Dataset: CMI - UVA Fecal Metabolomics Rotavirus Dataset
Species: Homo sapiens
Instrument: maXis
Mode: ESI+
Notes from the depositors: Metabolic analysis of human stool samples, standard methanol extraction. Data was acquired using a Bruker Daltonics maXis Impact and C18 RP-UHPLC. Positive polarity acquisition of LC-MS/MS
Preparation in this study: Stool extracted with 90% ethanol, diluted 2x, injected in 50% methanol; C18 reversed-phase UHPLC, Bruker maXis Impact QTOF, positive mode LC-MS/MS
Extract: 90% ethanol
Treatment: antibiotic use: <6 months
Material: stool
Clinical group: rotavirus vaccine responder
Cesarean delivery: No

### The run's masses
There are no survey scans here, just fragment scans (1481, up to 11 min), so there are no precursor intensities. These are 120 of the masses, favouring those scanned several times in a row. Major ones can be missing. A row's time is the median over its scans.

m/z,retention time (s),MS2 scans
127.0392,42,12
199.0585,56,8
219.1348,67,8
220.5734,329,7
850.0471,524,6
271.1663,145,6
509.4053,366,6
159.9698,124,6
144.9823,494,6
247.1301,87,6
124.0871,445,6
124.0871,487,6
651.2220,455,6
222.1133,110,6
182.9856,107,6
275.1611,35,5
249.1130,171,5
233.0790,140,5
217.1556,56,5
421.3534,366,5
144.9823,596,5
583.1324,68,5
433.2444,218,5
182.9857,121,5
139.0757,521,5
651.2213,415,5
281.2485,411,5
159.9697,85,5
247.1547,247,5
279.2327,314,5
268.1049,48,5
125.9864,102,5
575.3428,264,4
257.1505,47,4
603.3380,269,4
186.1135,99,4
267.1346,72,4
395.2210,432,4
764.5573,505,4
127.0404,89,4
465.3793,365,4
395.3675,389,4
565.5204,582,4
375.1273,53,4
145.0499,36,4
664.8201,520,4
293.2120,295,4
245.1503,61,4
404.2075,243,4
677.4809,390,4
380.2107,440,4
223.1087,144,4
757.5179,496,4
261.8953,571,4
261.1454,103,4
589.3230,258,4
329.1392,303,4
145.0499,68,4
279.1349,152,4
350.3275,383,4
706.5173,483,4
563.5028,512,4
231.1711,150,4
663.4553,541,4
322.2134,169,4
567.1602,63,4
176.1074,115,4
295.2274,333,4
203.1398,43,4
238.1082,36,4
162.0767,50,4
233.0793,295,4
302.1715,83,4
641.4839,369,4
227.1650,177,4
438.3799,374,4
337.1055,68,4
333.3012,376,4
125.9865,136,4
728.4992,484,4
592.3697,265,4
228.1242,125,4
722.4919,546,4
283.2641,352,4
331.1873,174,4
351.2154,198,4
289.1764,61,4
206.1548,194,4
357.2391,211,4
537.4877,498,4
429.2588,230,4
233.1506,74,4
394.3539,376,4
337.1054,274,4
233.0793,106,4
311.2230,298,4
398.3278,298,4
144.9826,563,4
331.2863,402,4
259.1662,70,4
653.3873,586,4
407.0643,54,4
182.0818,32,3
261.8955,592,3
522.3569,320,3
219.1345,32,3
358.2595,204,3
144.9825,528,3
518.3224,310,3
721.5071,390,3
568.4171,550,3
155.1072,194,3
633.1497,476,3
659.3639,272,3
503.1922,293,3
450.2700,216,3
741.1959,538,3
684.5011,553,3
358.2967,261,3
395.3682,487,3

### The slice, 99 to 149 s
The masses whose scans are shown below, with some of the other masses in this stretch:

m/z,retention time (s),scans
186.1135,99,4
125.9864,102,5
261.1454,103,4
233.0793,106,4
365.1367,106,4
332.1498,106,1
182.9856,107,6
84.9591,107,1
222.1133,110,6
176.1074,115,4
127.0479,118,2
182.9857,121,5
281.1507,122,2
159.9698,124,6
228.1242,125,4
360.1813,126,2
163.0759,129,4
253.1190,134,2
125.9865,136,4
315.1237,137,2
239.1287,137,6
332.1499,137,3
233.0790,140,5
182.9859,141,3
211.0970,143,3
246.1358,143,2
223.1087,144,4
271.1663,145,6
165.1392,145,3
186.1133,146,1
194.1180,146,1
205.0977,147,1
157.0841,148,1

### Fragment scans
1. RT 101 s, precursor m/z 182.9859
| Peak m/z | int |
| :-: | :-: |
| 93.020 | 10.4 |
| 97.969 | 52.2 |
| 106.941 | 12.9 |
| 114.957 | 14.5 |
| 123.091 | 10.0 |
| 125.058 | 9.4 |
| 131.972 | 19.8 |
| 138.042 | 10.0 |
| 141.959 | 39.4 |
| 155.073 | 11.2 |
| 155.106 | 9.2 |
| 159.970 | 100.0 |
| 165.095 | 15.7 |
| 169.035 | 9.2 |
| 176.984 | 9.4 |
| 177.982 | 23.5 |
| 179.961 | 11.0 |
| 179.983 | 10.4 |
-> Reads as inorganic or metal-containing ion.

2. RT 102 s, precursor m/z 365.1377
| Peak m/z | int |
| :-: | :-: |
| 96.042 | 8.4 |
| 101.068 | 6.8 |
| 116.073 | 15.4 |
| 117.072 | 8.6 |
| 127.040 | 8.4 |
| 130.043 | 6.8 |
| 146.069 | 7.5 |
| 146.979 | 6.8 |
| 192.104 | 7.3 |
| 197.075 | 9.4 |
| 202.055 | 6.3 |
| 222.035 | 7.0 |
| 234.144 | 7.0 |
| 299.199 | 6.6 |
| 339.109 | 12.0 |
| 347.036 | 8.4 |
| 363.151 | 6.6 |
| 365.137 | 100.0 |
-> Best ion formula, uncertain: C20H22NaO5+. This scan alone may not settle the call.

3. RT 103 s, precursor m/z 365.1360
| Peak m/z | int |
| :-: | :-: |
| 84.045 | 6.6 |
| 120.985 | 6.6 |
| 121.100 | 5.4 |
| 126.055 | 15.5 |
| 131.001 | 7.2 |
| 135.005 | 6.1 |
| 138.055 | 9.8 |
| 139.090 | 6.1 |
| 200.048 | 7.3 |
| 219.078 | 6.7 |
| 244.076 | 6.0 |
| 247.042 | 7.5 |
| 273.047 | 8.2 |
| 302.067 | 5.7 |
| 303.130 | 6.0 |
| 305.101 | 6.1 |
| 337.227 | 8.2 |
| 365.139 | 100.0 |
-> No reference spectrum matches. No confident formula. Mass differences fit C6H10O4 to 219.078. Low-mass fragments fit 126.055 C6H8NO2+, 84.045 C4H6NO+.

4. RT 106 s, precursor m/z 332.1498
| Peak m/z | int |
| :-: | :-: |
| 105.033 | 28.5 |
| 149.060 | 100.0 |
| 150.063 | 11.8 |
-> Best structure, with high confidence: Diethylene glycol dibenzoate, O=C(OCCOCCOC(=O)c1ccccc1)c1ccccc1 (C18H18O5, [M+NH4]+). Likely class: Benzene and substituted derivatives.
Structure candidates for C18H18O5 [M+NH4]+, most likely first:
- Diethylene glycol dibenzoate, O=C(OCCOCCOC(=O)c1ccccc1)c1ccccc1, p=97%
- other, p=3%

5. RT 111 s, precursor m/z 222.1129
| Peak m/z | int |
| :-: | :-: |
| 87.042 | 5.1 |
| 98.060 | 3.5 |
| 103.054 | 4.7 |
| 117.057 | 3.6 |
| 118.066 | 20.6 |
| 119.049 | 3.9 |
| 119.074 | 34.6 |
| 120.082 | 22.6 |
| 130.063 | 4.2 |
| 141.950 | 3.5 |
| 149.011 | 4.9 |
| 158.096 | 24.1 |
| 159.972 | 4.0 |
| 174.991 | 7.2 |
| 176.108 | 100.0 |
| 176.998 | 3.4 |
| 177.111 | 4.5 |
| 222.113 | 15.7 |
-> Assigned ions: 176.108 C11H14NO+, 158.096 C11H12N+, 118.066 C8H8N+, 103.054 C8H7+. Ion C12H16NO3+, likely [M+H]+ of C12H15NO3; structure open.
Structure candidates for C12H15NO3 [M+H]+, most likely first:
- 2-(2-oxopropylamino)-3-phenylpropanoic acid, CC(=O)CNC(Cc1ccccc1)C(=O)O, p=17%
- other, p=83%

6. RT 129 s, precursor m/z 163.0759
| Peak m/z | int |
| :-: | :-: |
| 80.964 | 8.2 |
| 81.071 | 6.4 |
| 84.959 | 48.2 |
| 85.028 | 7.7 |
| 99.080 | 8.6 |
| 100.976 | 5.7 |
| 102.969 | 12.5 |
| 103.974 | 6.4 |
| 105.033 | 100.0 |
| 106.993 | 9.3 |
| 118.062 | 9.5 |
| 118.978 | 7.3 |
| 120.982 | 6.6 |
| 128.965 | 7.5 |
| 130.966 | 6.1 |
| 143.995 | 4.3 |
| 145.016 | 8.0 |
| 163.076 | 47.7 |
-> Peaks explained: 105.033 C7H5O+, 85.028 C4H5O2+, 81.071 C6H9+. Ion formula C10H11O2+; adduct and structure open.
Structure candidates for C10H12O3 [M+H-H2O]+, most likely first:
- 2-hydroxypropyl benzoate, CC(O)COC(=O)c1ccccc1, p=6%
- 3-hydroxypropyl benzoate, O=C(OCCCO)c1ccccc1, p=4%
- other, p=90%

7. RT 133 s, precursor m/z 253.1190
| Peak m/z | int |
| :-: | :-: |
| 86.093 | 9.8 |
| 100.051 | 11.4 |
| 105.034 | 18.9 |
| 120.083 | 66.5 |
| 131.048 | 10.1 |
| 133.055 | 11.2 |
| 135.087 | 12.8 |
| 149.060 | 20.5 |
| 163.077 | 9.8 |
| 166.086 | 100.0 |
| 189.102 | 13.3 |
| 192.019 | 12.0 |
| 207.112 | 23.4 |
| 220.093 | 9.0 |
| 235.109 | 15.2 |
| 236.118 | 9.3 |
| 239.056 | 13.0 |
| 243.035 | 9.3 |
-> Assigned ions: 166.086 C9H12NO2+, 149.060 C9H9O2+. Ion C12H17N2O4+, likely [M+H]+ of C12H16N2O4; structure open.
Structure candidates for C12H16N2O4 [M+H]+, most likely first:
- Ser-phe, NC(CO)C(=O)NC(Cc1ccccc1)C(=O)O, p=14%
- other, p=86%

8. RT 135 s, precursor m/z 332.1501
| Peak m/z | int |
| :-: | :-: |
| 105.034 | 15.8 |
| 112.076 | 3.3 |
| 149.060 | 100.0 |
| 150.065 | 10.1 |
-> Peaks explained: 149.060 C9H9O2+, 105.034 C7H5O+. Best structure, with high confidence: Diethylene glycol dibenzoate, O=C(OCCOCCOC(=O)c1ccccc1)c1ccccc1 (C18H18O5, [M+NH4]+).
Structure candidates for C18H18O5 [M+NH4]+, most likely first:
- Diethylene glycol dibenzoate, O=C(OCCOCCOC(=O)c1ccccc1)c1ccccc1, p=97%
- other, p=3%

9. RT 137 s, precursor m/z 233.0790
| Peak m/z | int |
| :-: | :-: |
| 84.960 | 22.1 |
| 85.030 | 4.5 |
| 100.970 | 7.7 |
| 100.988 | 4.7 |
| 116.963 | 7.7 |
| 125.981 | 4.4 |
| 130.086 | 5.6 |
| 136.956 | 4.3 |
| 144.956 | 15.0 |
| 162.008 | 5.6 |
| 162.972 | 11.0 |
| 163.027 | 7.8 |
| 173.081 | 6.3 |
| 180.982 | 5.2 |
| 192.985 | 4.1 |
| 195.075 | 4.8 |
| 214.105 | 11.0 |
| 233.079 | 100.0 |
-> Best ion formula, uncertain: C11H14NaO4+. This ion alone may not settle the call.

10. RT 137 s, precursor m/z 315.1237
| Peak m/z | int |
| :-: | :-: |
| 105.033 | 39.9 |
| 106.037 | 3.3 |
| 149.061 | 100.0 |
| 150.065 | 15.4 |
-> Likely Diethylene glycol dibenzoate, O=C(OCCOCCOC(=O)c1ccccc1)c1ccccc1 (C18H18O5, [M+H]+). This scan alone may not settle the call.
Structure candidates for C18H18O5 [M+H]+, most likely first:
- Diethylene glycol dibenzoate, O=C(OCCOCCOC(=O)c1ccccc1)c1ccccc1, p=87%
- other, p=13%

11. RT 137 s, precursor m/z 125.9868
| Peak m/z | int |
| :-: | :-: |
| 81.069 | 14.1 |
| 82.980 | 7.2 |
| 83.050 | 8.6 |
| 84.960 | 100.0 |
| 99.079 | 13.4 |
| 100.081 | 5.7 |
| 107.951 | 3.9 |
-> Reads as inorganic or metal-containing ion. This scan alone may not settle the call.

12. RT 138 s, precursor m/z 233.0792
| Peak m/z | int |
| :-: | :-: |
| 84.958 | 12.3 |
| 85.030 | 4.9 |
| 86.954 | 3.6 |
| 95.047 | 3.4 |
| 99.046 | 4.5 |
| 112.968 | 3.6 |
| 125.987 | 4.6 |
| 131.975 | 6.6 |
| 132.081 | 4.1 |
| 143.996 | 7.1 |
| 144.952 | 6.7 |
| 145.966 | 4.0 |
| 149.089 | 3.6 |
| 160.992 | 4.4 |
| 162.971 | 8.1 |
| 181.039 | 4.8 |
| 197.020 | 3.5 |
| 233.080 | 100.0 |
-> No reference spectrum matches. No confident formula.

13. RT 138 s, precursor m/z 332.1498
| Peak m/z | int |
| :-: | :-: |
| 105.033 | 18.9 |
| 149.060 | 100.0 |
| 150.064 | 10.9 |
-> Best structure, with high confidence: Diethylene glycol dibenzoate, O=C(OCCOCCOC(=O)c1ccccc1)c1ccccc1 (C18H18O5, [M+NH4]+). Likely class: Benzene and substituted derivatives.
Structure candidates for C18H18O5 [M+NH4]+, most likely first:
- Diethylene glycol dibenzoate, O=C(OCCOCCOC(=O)c1ccccc1)c1ccccc1, p=97%
- other, p=3%

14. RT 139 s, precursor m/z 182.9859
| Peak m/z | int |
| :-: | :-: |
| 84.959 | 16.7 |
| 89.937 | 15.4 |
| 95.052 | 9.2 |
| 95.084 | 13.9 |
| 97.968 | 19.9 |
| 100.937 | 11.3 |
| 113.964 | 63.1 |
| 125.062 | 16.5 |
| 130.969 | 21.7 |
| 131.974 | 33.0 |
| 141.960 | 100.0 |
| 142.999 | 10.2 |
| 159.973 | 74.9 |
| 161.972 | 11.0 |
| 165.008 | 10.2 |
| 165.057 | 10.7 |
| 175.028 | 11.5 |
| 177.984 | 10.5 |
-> Reads as inorganic or metal-containing ion.

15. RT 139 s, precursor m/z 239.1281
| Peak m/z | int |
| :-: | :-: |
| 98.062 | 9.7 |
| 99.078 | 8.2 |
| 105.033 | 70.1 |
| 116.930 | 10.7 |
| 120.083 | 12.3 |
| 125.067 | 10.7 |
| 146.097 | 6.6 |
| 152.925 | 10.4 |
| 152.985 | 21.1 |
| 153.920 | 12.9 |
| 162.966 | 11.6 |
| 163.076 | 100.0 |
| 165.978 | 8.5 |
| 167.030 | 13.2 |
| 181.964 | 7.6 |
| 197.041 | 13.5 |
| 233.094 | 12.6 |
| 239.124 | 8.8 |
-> Ion C13H19O4+, likely [M+H]+ of C13H18O4; structure open.
Structure candidates for C13H18O4 [M+H]+, most likely first:
- 2-(2-hydroxypropoxy)propyl benzoate, CC(O)COC(C)COC(=O)c1ccccc1, p=7%
- (2,4-dihydroxy-3-methylpentyl) benzoate, CC(O)C(C)C(O)COC(=O)c1ccccc1, p=6%
- 1-(2-hydroxypropoxy)propan-2-yl benzoate, CC(O)COCC(C)OC(=O)c1ccccc1, p=5%
- 2-(1-hydroxypropan-2-yloxy)propyl benzoate, CC(CO)OC(C)COC(=O)c1ccccc1, p=3%
- [(4S,5S)-4,5-dihydroxyhexan-2-yl] benzoate, CC(CC(O)C(C)O)OC(=O)c1ccccc1, p=3%
- other, p=76%

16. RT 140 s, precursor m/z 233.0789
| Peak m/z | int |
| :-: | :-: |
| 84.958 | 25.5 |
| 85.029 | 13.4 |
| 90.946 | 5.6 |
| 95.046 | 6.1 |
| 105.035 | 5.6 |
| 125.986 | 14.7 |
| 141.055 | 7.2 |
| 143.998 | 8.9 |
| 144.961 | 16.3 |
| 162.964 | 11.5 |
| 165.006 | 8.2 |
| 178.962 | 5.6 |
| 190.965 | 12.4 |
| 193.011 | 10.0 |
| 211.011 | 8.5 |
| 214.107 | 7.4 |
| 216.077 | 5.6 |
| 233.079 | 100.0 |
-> Ion formula C11H14NaO4+; adduct and structure open. This ion alone may not settle the call.

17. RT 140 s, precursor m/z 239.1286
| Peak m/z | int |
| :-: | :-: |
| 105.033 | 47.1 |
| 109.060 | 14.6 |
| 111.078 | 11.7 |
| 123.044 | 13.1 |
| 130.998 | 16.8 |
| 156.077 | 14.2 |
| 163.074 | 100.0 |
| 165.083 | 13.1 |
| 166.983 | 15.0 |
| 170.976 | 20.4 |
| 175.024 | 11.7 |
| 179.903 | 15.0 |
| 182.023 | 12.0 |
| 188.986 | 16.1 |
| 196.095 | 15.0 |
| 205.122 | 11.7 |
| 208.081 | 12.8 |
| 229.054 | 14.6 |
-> Assigned ions: 123.044 C7H7O2+, 105.033 C7H5O+. Best ion formula, uncertain: C13H19O4+. Much of the strong signal is not assigned to this ion.

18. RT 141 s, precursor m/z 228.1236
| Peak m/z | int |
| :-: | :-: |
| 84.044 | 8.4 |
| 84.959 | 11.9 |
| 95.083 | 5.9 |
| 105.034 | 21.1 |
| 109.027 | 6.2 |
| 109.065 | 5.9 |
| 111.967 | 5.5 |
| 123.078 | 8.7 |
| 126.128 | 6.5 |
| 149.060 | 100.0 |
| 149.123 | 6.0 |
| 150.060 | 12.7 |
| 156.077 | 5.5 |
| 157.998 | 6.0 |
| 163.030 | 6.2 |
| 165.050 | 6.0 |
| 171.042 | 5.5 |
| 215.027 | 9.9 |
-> Peaks explained: 149.060 C9H9O2+, 105.034 C7H5O+. Ion formula C11H18NO4+; adduct and structure open.

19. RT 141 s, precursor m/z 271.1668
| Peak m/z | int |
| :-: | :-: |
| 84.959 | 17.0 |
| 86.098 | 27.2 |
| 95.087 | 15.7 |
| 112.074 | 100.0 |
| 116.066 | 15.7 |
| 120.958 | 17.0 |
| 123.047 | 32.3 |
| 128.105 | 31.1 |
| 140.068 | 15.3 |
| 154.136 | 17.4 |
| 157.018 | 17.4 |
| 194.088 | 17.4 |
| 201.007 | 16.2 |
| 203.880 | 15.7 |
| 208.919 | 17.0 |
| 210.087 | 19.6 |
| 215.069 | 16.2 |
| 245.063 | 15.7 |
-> Best ion formula, uncertain: C13H23N2O4+. This scan alone may not settle the call. Much of the strong signal is not assigned to this ion.

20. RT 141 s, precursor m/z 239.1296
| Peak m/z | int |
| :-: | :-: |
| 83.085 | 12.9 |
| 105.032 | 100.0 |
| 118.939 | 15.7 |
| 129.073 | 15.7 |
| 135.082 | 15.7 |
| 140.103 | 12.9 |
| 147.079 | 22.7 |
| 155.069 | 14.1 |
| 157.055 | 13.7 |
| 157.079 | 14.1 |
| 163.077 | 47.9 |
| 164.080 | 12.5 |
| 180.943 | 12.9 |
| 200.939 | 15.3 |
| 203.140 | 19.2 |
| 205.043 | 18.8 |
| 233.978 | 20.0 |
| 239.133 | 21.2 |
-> Ion formula C13H19O4+; adduct and structure open. This scan alone may not settle the call. Much of the strong signal is not assigned to this ion.

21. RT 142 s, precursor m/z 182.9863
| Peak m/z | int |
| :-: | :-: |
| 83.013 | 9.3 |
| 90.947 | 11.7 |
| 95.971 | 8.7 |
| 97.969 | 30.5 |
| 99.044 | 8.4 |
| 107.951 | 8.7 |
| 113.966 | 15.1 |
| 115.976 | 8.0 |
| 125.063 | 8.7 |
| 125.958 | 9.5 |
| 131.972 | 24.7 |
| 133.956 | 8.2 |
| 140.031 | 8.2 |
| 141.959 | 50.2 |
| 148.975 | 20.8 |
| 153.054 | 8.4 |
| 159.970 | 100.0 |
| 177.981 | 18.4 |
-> Reads as inorganic or metal-containing ion.

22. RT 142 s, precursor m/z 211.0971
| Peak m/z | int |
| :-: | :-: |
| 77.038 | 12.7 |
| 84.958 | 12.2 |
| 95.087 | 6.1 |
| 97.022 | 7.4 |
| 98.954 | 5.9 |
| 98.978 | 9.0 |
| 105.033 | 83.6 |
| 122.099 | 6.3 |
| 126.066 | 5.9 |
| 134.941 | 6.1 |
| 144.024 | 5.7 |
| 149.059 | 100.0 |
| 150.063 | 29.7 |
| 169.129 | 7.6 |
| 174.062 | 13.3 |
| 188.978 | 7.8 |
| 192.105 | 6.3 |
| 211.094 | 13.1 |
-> Ion formula C11H15O4+; adduct and structure open. This scan alone may not settle the call.

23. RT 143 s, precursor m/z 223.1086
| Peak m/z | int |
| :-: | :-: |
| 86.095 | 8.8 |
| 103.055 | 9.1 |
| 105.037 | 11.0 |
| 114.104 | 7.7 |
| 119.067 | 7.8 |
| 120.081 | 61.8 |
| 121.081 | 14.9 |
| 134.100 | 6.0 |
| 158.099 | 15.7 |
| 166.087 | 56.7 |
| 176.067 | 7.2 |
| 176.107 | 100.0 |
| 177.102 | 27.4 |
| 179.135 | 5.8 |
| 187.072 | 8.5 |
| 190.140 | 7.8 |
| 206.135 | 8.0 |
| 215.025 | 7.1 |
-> Ion formula C11H15N2O3+; adduct and structure open.

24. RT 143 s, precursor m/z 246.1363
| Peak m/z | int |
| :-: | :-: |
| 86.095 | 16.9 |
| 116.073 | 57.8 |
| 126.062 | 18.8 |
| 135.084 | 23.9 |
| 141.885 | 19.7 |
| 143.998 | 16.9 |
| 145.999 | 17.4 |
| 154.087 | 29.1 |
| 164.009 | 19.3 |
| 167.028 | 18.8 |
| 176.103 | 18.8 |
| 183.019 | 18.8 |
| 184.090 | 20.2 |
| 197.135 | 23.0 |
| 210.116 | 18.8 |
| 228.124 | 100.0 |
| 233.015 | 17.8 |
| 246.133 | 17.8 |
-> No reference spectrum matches. No confident formula. Mass differences fit H2O to 228.124.

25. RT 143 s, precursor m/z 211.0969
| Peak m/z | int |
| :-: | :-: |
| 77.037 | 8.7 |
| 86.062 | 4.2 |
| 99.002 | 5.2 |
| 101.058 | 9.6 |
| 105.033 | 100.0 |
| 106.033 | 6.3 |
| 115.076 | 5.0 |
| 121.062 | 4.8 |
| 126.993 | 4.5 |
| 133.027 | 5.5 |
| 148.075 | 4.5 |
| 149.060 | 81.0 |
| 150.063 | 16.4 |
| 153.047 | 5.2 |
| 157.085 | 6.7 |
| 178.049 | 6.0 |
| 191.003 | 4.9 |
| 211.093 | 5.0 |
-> Likely 2-(2-Hydroxyethoxy)ethyl benzoate, O=C(OCCOCCO)c1ccccc1 (C11H14O4, [M+H]+). This scan alone may not settle the call.
Structure candidates for C11H14O4 [M+H]+, most likely first:
- 2-(2-Hydroxyethoxy)ethyl benzoate, O=C(OCCOCCO)c1ccccc1, p=77%
- other, p=23%

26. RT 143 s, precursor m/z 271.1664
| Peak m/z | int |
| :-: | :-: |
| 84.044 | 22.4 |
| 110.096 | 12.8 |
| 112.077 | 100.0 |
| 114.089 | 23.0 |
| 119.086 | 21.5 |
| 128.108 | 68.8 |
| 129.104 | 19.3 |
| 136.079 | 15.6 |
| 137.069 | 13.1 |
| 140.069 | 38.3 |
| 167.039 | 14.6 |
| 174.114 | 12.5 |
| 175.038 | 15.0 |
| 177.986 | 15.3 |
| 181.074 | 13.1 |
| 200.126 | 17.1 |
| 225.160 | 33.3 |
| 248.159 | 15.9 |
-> Ion C13H23N2O4+, likely [M+H]+ of C13H22N2O4; structure open.

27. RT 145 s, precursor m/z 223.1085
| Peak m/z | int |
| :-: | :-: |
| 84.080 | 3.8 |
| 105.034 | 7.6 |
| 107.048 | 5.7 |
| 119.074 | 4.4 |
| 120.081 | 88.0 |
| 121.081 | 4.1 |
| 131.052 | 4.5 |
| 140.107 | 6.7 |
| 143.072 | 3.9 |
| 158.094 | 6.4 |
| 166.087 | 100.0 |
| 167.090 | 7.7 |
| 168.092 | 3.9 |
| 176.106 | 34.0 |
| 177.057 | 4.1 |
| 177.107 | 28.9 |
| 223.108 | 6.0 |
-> Diagnostic: 120.081 phenylalanine immonium. [M+H]+ of C11H14N2O3. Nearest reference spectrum Glycyl-L-phenylalanine, NCC(=O)NC(Cc1ccccc1)C(=O)O; the fit is partial, so an isomer is as likely.

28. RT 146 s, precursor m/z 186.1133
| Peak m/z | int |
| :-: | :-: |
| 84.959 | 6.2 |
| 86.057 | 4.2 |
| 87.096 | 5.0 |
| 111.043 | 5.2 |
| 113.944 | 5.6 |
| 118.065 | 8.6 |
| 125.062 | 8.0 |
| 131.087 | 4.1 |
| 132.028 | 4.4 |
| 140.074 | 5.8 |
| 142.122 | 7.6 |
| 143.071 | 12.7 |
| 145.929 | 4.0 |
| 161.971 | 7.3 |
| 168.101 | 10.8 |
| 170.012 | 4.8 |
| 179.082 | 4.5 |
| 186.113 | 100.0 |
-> Ion formula C9H16NO3+; adduct and structure open.

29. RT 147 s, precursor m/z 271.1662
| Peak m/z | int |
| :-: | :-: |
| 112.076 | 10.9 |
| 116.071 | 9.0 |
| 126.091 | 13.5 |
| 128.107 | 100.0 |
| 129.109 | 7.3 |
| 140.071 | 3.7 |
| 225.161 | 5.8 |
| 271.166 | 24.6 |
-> Fragments: 128.107 C7H14NO+, 126.091 C7H12NO+, 112.076 C6H10NO+. Ion C13H23N2O4+, likely [M+H]+ of C13H22N2O4; structure open.

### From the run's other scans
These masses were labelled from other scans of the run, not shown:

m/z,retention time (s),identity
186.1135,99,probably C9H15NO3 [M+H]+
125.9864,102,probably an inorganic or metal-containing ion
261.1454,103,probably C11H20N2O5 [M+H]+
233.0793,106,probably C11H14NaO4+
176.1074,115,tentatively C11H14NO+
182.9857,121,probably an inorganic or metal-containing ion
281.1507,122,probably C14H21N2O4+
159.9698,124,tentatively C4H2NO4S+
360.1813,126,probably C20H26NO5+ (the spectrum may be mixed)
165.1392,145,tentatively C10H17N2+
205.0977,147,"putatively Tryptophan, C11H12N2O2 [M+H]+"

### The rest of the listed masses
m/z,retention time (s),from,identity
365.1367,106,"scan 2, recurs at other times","tentatively C20H22NaO5+ (perhaps background, or a peak's tail)"
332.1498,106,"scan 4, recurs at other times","Diethylene glycol dibenzoate, C18H18O5 [M+NH4]+, usually a lab contaminant (perhaps background, or a peak's tail)"
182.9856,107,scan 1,probably an inorganic or metal-containing ion
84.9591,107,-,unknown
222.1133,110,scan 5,probably C12H15NO3 [M+H]+
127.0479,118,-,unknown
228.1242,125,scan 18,C11H18NO4+
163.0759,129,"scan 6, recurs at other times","C10H11O2+ (perhaps background, or a peak's tail)"
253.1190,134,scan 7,probably C12H16N2O4 [M+H]+
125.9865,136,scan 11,probably an inorganic or metal-containing ion
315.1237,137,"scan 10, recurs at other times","likely Diethylene glycol dibenzoate, C18H18O5 [M+H]+, usually a lab contaminant (perhaps background, or a peak's tail)"
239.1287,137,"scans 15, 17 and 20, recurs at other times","probably C13H18O4 [M+H]+ (perhaps background, or a peak's tail)"
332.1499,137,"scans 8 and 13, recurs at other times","Diethylene glycol dibenzoate, C18H18O5 [M+NH4]+, usually a lab contaminant (perhaps background, or a peak's tail)"
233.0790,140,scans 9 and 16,tentatively C11H14NaO4+
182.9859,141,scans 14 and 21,probably an inorganic or metal-containing ion
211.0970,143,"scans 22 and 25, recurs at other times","likely 2-(2-Hydroxyethoxy)ethyl benzoate, C11H14O4 [M+H]+, usually a lab contaminant (perhaps background, or a peak's tail)"
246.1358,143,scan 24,unknown
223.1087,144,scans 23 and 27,"tentatively Glycyl-L-phenylalanine or an isomer, C11H14N2O3 [M+H]+"
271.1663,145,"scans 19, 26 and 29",probably C13H22N2O4 [M+H]+
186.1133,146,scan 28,probably C9H16NO3+
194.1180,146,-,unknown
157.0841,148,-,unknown